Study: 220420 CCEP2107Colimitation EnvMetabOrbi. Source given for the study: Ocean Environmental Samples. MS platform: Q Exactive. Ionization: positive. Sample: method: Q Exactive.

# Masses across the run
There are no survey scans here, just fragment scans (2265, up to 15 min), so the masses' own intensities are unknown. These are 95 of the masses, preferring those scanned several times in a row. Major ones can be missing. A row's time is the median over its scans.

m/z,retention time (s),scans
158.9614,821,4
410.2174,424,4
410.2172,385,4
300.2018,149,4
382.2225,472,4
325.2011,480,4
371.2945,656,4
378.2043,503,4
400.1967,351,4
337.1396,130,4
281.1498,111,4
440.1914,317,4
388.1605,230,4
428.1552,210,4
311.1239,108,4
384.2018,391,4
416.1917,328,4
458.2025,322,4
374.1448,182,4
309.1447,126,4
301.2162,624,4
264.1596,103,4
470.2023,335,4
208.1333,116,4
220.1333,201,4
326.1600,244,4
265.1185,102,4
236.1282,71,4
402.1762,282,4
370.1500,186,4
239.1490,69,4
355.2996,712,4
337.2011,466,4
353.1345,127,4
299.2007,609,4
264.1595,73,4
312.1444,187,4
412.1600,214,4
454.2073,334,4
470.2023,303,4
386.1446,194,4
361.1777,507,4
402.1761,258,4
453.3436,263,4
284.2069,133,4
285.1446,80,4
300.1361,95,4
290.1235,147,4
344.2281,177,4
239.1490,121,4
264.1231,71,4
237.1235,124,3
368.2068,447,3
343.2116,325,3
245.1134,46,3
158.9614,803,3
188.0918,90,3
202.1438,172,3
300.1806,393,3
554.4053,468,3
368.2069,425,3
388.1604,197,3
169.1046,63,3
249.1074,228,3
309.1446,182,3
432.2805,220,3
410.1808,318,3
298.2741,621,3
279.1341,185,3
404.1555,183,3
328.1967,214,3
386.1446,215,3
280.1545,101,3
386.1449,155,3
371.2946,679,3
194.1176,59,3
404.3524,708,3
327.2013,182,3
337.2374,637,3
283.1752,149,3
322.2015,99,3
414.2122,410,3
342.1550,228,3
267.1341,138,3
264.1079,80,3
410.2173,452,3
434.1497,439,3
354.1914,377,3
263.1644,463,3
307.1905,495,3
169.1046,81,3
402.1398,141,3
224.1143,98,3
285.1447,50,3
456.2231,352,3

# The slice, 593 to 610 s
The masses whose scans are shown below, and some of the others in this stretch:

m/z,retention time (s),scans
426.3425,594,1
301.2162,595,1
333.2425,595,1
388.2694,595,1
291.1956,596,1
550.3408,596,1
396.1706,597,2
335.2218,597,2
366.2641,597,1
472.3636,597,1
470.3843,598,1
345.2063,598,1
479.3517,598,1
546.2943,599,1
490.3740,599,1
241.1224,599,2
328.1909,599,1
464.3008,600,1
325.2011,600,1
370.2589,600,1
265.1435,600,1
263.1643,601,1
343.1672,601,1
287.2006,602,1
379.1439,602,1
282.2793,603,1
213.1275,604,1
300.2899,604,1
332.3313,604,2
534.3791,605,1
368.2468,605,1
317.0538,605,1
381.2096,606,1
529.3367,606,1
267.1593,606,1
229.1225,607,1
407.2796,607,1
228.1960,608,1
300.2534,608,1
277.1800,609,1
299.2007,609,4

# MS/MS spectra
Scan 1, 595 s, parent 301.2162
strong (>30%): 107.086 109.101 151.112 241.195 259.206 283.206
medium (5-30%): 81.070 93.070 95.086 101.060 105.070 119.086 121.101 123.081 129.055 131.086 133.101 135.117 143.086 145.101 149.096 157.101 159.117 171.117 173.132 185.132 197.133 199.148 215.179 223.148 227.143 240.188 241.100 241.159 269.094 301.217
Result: Ion formula C20H29O2+; adduct and structure open.
Annotated peaks: m/z 81.070 C6H9+; m/z 93.070 C7H9+; m/z 95.086 C7H11+; m/z 101.060 C5H9O2+; m/z 105.070 C8H9+; m/z 107.086 C8H11+; m/z 109.101 C8H13+; m/z 119.086 C9H11+; m/z 123.081 C8H11O+; m/z 131.086 C10H11+; m/z 135.117 C10H15+; m/z 143.086 C11H11+; m/z 145.101 C11H13+; m/z 149.096 C10H13O+; m/z 151.112 C10H15O+; m/z 157.101 C12H13+; m/z 159.117 C12H15+; m/z 171.117 C13H15+; m/z 173.132 C13H17+; m/z 185.132 C14H17+; m/z 197.133 C15H17+; m/z 199.148 C15H19+; m/z 215.179 C16H23+; m/z 223.148 C17H19+; m/z 227.143 C16H19O+; m/z 241.159 C17H21O+; m/z 241.195 C18H25+; m/z 259.206 C18H27O+; m/z 283.206 C20H27O+; m/z 301.217 C20H29O2+ precursor

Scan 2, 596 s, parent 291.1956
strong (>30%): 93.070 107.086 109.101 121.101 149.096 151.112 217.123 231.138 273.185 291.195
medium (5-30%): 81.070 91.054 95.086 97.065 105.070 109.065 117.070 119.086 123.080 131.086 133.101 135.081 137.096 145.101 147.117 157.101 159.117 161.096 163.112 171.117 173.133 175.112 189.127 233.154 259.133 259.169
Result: Ion formula C18H27O3+; adduct and structure open.
Annotated peaks: m/z 81.070 C6H9+; m/z 91.054 C7H7+; m/z 93.070 C7H9+; m/z 95.086 C7H11+; m/z 97.065 C6H9O+; m/z 105.070 C8H9+; m/z 107.086 C8H11+; m/z 109.065 C7H9O+; m/z 109.101 C8H13+; m/z 117.070 C9H9+; m/z 119.086 C9H11+; m/z 123.080 C8H11O+; m/z 131.086 C10H11+; m/z 135.081 C9H11O+; m/z 137.096 C9H13O+; m/z 145.101 C11H13+; m/z 147.117 C11H15+; m/z 149.096 C10H13O+; m/z 151.112 C10H15O+; m/z 157.101 C12H13+; m/z 159.117 C12H15+; m/z 161.096 C11H13O+; m/z 163.112 C11H15O+; m/z 171.117 C13H15+; m/z 173.133 C13H17+; m/z 175.112 C12H15O+; m/z 189.127 C13H17O+; m/z 217.123 C14H17O2+; m/z 231.138 C15H19O2+; m/z 233.154 C15H21O2+; m/z 259.169 C17H23O2+; m/z 273.185 C18H25O2+; m/z 291.195 C18H27O3+ precursor

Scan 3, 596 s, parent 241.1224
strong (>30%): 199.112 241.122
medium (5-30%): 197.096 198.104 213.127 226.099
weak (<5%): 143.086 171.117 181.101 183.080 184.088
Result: Ion formula C16H17O2+; adduct and structure open.
Annotated peaks: m/z 197.096 C14H13O+; m/z 198.104 C14H14O+•; m/z 199.112 C14H15O+; m/z 213.127 C15H17O+; m/z 241.122 C16H17O2+ precursor

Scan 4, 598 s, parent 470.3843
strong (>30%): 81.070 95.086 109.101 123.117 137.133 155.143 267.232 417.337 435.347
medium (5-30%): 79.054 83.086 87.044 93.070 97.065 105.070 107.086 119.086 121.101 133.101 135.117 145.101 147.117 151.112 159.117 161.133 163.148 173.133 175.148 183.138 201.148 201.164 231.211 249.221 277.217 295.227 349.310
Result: Ion formula C27H52NO5+; adduct and structure open.
Annotated peaks: m/z 79.054 C6H7+; m/z 81.070 C6H9+; m/z 83.086 C6H11+; m/z 87.044 C4H7O2+; m/z 93.070 C7H9+; m/z 95.086 C7H11+; m/z 97.065 C6H9O+; m/z 105.070 C8H9+; m/z 107.086 C8H11+; m/z 109.101 C8H13+; m/z 119.086 C9H11+; m/z 123.117 C9H15+; m/z 135.117 C10H15+; m/z 137.133 C10H17+; m/z 145.101 C11H13+; m/z 147.117 C11H15+; m/z 151.112 C10H15O+; m/z 155.143 C10H19O+; m/z 159.117 C12H15+; m/z 161.133 C12H17+; m/z 163.148 C12H19+; m/z 173.133 C13H17+; m/z 175.148 C13H19+; m/z 183.138 C11H19O2+; m/z 201.148 C11H21O3+; m/z 201.164 C15H21+; m/z 231.211 C17H27+; m/z 249.221 C17H29O+; m/z 267.232 C17H31O2+; m/z 295.227 C18H31O3+; m/z 349.310 C23H41O2+; m/z 417.337 C27H45O3+; m/z 435.347 C27H47O4+

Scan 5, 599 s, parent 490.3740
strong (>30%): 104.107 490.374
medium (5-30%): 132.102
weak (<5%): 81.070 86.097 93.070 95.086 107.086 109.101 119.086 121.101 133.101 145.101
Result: Tentatively LDGCC 16:0, CCCCCCCCCCCCCCCC(=O)OCC(O)COC(OCC[N+](C)(C)C)C(=O)[O-] or a related isomer (C26H51NO7, [M+H]+).
Annotated peaks: m/z 104.107 C5H14NO+; m/z 132.102 C6H14NO2+; m/z 490.374 C26H52NO7+ precursor

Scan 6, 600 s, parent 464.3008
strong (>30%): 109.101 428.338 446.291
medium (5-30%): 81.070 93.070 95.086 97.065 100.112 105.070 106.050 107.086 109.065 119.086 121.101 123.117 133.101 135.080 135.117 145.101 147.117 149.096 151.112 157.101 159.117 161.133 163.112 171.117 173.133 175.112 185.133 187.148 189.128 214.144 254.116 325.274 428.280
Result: Best ion formula, uncertain: C26H42NO6+.
Annotated peaks: m/z 81.070 C6H9+; m/z 93.070 C7H9+; m/z 95.086 C7H11+; m/z 97.065 C6H9O+; m/z 100.112 C6H14N+; m/z 105.070 C8H9+; m/z 106.050 C3H8NO3+; m/z 107.086 C8H11+; m/z 109.065 C7H9O+; m/z 109.101 C8H13+; m/z 119.086 C9H11+; m/z 123.117 C9H15+; m/z 135.080 C9H11O+; m/z 135.117 C10H15+; m/z 145.101 C11H13+; m/z 147.117 C11H15+; m/z 149.096 C10H13O+; m/z 151.112 C10H15O+; m/z 157.101 C12H13+; m/z 159.117 C12H15+; m/z 161.133 C12H17+; m/z 163.112 C11H15O+; m/z 171.117 C13H15+; m/z 173.133 C13H17+; m/z 175.112 C12H15O+; m/z 185.133 C14H17+; m/z 187.148 C14H19+; m/z 189.128 C13H17O+; m/z 214.144 C11H20NO3+; m/z 325.274 C20H37O3+; m/z 428.280 C26H38NO4+; m/z 446.291 C26H40NO5+

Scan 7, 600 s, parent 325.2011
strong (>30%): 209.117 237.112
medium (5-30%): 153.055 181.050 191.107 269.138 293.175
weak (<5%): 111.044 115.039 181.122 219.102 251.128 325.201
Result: Best ion formula, uncertain: C18H29O5+.
Annotated peaks: m/z 111.044 C6H7O2+; m/z 153.055 C8H9O3+; m/z 181.050 C9H9O4+; m/z 191.107 C12H15O2+; m/z 209.117 C12H17O3+; m/z 237.112 C13H17O4+; m/z 269.138 C14H21O5+; m/z 293.175 C17H25O4+; m/z 325.201 C18H29O5+ precursor

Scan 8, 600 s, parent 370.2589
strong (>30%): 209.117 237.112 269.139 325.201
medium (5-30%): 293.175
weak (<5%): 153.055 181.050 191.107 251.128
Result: Best ion formula, uncertain: C20H36NO5+.
Annotated peaks: m/z 209.117 C12H17O3+; m/z 269.139 C14H21O5+; m/z 293.175 C17H25O4+; m/z 325.201 C18H29O5+

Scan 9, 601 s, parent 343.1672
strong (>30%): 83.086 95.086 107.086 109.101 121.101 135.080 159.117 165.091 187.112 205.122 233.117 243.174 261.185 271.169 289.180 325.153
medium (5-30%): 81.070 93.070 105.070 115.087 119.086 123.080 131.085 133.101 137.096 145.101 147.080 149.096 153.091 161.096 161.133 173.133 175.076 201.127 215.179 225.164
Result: Best ion formula, uncertain: C18H28ClO4+. May be an in-source fragment.
Annotated peaks: m/z 81.070 C6H9+; m/z 83.086 C6H11+; m/z 93.070 C7H9+; m/z 95.086 C7H11+; m/z 105.070 C8H9+; m/z 107.086 C8H11+; m/z 109.101 C8H13+; m/z 119.086 C9H11+; m/z 123.080 C8H11O+; m/z 131.085 C10H11+; m/z 135.080 C9H11O+; m/z 137.096 C9H13O+; m/z 145.101 C11H13+; m/z 147.080 C10H11O+; m/z 149.096 C10H13O+; m/z 153.091 C9H13O2+; m/z 159.117 C12H15+; m/z 161.096 C11H13O+; m/z 161.133 C12H17+; m/z 165.091 C10H13O2+; m/z 173.133 C13H17+; m/z 175.076 C11H11O2+; m/z 187.112 C13H15O+; m/z 205.122 C13H17O2+; m/z 215.179 C16H23+; m/z 225.164 C17H21+; m/z 243.174 C17H23O+; m/z 261.185 C17H25O2+; m/z 271.169 C18H23O2+; m/z 289.180 C18H25O3+

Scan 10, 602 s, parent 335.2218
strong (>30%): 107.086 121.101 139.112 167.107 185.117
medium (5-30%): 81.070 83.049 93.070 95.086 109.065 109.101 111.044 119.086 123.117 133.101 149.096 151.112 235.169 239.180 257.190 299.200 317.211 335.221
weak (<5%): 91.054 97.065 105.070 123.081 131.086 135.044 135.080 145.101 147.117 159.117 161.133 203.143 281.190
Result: Likely formula C20H30O4 ([M+H]+, ion C20H31O4+).
Annotated peaks: m/z 81.070 C6H9+; m/z 83.049 C5H7O+; m/z 93.070 C7H9+; m/z 95.086 C7H11+; m/z 107.086 C8H11+; m/z 109.065 C7H9O+; m/z 109.101 C8H13+; m/z 111.044 C6H7O2+; m/z 119.086 C9H11+; m/z 123.117 C9H15+; m/z 131.086 C10H11+; m/z 139.112 C9H15O+; m/z 145.101 C11H13+; m/z 149.096 C10H13O+; m/z 151.112 C10H15O+; m/z 159.117 C12H15+; m/z 167.107 C10H15O2+; m/z 185.117 C10H17O3+; m/z 235.169 C15H23O2+; m/z 239.180 C18H23+; m/z 257.190 C18H25O+; m/z 281.190 C20H25O+; m/z 299.200 C20H27O2+; m/z 317.211 C20H29O3+; m/z 335.221 C20H31O4+ precursor

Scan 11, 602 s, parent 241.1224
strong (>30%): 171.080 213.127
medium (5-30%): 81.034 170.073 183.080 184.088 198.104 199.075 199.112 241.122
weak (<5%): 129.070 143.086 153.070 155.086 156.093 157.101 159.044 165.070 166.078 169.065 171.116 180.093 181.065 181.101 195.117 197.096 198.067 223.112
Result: Ion formula C16H17O2+; adduct and structure open.
Annotated peaks: m/z 81.034 C5H5O+; m/z 143.086 C11H11+; m/z 165.070 C13H9+; m/z 170.073 C12H10O+•; m/z 171.080 C12H11O+; m/z 181.101 C14H13+; m/z 183.080 C13H11O+; m/z 198.104 C14H14O+•; m/z 199.075 C13H11O2+; m/z 199.112 C14H15O+; m/z 213.127 C15H17O+; m/z 241.122 C16H17O2+ precursor

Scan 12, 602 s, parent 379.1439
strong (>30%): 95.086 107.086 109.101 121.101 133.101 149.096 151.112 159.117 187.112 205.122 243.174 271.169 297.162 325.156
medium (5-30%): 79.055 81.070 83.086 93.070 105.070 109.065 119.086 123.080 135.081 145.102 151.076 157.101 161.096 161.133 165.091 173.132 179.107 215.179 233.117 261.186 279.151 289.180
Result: Best ion formula, uncertain: C18H29Cl2O4+.
Annotated peaks: m/z 79.055 C6H7+; m/z 81.070 C6H9+; m/z 83.086 C6H11+; m/z 93.070 C7H9+; m/z 95.086 C7H11+; m/z 105.070 C8H9+; m/z 107.086 C8H11+; m/z 109.065 C7H9O+; m/z 109.101 C8H13+; m/z 119.086 C9H11+; m/z 123.080 C8H11O+; m/z 135.081 C9H11O+; m/z 145.102 C11H13+; m/z 149.096 C10H13O+; m/z 151.076 C9H11O2+; m/z 151.112 C10H15O+; m/z 157.101 C12H13+; m/z 159.117 C12H15+; m/z 161.096 C11H13O+; m/z 161.133 C12H17+; m/z 165.091 C10H13O2+; m/z 173.132 C13H17+; m/z 179.107 C11H15O2+; m/z 187.112 C13H15O+; m/z 205.122 C13H17O2+; m/z 215.179 C16H23+; m/z 243.174 C17H23O+; m/z 261.186 C17H25O2+; m/z 279.151 C17H24ClO+; m/z 297.162 C17H26ClO2+; m/z 325.156 C18H26ClO3+

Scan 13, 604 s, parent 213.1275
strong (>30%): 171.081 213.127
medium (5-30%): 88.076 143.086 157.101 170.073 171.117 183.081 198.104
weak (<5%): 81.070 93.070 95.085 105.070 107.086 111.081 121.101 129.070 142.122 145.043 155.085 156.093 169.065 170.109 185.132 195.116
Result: Ion formula C15H17O+; adduct and structure open.
Annotated peaks: m/z 143.086 C11H11+; m/z 157.101 C12H13+; m/z 170.073 C12H10O+•; m/z 171.081 C12H11O+; m/z 171.117 C13H15+; m/z 183.081 C13H11O+; m/z 198.104 C14H14O+•; m/z 213.127 C15H17O+ precursor

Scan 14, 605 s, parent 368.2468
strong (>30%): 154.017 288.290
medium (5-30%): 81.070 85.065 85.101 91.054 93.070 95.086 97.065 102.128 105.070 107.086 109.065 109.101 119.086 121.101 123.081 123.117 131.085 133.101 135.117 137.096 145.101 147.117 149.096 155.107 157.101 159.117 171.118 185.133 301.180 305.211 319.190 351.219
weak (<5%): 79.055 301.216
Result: Likely formula C17H37NO5S ([M+H]+, ion C17H38NO5S+).
Annotated peaks: m/z 79.055 C6H7+; m/z 81.070 C6H9+; m/z 85.065 C5H9O+; m/z 85.101 C6H13+; m/z 91.054 C7H7+; m/z 93.070 C7H9+; m/z 95.086 C7H11+; m/z 97.065 C6H9O+; m/z 102.128 C6H16N+; m/z 105.070 C8H9+; m/z 107.086 C8H11+; m/z 109.065 C7H9O+; m/z 109.101 C8H13+; m/z 119.086 C9H11+; m/z 123.081 C8H11O+; m/z 123.117 C9H15+; m/z 131.085 C10H11+; m/z 135.117 C10H15+; m/z 137.096 C9H13O+; m/z 145.101 C11H13+; m/z 147.117 C11H15+; m/z 149.096 C10H13O+; m/z 154.017 C3H8NO4S+; m/z 155.107 C9H15O2+; m/z 157.101 C12H13+; m/z 159.117 C12H15+; m/z 171.118 C13H15+; m/z 185.133 C14H17+; m/z 288.290 C17H38NO2+

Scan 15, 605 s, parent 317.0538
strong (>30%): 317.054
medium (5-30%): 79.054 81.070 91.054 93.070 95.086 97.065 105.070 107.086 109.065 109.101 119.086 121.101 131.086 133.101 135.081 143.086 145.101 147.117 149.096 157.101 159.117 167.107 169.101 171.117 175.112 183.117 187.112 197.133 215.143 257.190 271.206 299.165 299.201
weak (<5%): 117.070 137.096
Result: Low-mass fragments fit 137.096 C9H13O+, 135.081 C9H11O+, 109.101 C8H13+, 109.065 C7H9O+, 107.086 C8H11+, 105.070 C8H9+, 97.065 C6H9O+, 95.086 C7H11+, 93.070 C7H9+, 91.054 C7H7+, 81.070 C6H9+, 79.054 C6H7+. Commonly read as 91.054 (benzyl or tropylium), though other structures fit.

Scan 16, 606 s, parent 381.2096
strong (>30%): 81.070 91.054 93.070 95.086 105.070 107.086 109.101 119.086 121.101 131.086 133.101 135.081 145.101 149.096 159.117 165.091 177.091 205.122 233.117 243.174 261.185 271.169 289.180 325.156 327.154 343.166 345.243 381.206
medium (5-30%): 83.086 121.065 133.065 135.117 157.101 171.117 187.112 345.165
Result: Best ion formula, uncertain: C21H33O4S+.
Annotated peaks: m/z 81.070 C6H9+; m/z 83.086 C6H11+; m/z 91.054 C7H7+; m/z 93.070 C7H9+; m/z 95.086 C7H11+; m/z 105.070 C8H9+; m/z 107.086 C8H11+; m/z 109.101 C8H13+; m/z 119.086 C9H11+; m/z 121.065 C8H9O+; m/z 131.086 C10H11+; m/z 133.065 C9H9O+; m/z 135.081 C9H11O+; m/z 135.117 C10H15+; m/z 145.101 C11H13+; m/z 149.096 C10H13O+; m/z 157.101 C12H13+; m/z 159.117 C12H15+; m/z 165.091 C10H13O2+; m/z 171.117 C13H15+; m/z 177.091 C11H13O2+; m/z 187.112 C13H15O+; m/z 205.122 C13H17O2+; m/z 233.117 C14H17O3+; m/z 243.174 C17H23O+; m/z 261.185 C17H25O2+; m/z 271.169 C18H23O2+; m/z 289.180 C18H25O3+; m/z 381.206 C21H33O4S+ precursor

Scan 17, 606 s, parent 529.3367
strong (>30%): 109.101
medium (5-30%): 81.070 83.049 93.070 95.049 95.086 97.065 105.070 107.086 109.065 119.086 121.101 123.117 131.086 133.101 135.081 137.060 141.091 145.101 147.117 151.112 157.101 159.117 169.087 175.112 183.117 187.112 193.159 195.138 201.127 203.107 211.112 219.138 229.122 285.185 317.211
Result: Best ion formula, uncertain: C28H49O9+. This ion alone may not settle the call.
Annotated peaks: m/z 81.070 C6H9+; m/z 83.049 C5H7O+; m/z 93.070 C7H9+; m/z 95.049 C6H7O+; m/z 95.086 C7H11+; m/z 97.065 C6H9O+; m/z 105.070 C8H9+; m/z 107.086 C8H11+; m/z 109.065 C7H9O+; m/z 109.101 C8H13+; m/z 119.086 C9H11+; m/z 123.117 C9H15+; m/z 131.086 C10H11+; m/z 135.081 C9H11O+; m/z 137.060 C8H9O2+; m/z 141.091 C8H13O2+; m/z 145.101 C11H13+; m/z 147.117 C11H15+; m/z 151.112 C10H15O+; m/z 157.101 C12H13+; m/z 159.117 C12H15+; m/z 169.087 C9H13O3+; m/z 175.112 C12H15O+; m/z 183.117 C14H15+; m/z 187.112 C13H15O+; m/z 193.159 C13H21O+; m/z 195.138 C12H19O2+; m/z 201.127 C14H17O+; m/z 203.107 C13H15O2+; m/z 211.112 C15H15O+; m/z 219.138 C14H19O2+; m/z 229.122 C15H17O2+; m/z 285.185 C19H25O2+

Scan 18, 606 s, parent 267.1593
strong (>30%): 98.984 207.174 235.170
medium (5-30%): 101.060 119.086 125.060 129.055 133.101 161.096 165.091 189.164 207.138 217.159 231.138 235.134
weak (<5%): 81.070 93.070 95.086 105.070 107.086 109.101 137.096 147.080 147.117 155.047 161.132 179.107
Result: Likely formula C15H22O4 ([M+H]+, ion C15H23O4+).

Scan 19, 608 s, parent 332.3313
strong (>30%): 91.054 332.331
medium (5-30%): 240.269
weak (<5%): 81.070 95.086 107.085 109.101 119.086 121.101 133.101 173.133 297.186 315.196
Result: Benzyl-dimethyl-tetradecylammonium, CCCCCCCCCCCCCC[N+](C)(C)Cc1ccccc1 or a close isomer (C23H42N, [M]+).
Annotated peaks: m/z 91.054 C7H7+; m/z 95.086 C7H11+; m/z 119.086 C9H11+; m/z 240.269 C16H34N+; m/z 332.331 C23H42N+ precursor

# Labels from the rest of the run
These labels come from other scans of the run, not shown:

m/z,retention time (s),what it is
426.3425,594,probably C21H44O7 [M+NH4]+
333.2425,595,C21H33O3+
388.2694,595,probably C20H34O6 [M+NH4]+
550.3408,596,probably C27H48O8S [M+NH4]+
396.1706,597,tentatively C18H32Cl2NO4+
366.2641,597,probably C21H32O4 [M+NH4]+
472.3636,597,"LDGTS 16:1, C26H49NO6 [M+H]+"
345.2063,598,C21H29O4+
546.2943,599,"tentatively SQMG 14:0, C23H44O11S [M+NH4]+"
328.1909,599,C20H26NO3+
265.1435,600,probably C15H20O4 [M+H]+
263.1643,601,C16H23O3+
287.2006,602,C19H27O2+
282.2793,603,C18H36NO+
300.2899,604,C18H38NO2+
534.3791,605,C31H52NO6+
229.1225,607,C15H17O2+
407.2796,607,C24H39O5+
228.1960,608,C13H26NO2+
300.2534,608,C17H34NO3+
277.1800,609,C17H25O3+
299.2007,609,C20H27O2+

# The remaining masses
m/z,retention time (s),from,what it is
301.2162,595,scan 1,C20H29O2+
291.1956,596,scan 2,C18H27O3+
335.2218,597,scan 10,probably C20H30O4 [M+H]+
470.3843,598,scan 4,C27H52NO5+
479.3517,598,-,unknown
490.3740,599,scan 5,"tentatively LDGCC 16:0 or an isomer, C26H51NO7 [M+H]+"
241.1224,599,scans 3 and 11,C16H17O2+
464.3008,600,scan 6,tentatively C26H42NO6+
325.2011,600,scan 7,tentatively C18H29O5+
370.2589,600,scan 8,tentatively C20H36NO5+
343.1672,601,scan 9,tentatively C18H28ClO4+
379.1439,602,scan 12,tentatively C18H29Cl2O4+
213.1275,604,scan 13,C15H17O+
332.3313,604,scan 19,"Benzyl-dimethyl-tetradecylammonium or an isomer, C23H42N [M]+, usually a lab contaminant"
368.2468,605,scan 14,probably C17H37NO5S [M+H]+
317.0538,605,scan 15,unknown
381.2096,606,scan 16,tentatively C21H33O4S+
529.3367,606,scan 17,tentatively C28H49O9+
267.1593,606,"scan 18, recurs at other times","probably C15H22O4 [M+H]+ (perhaps background, or a peak's tail)"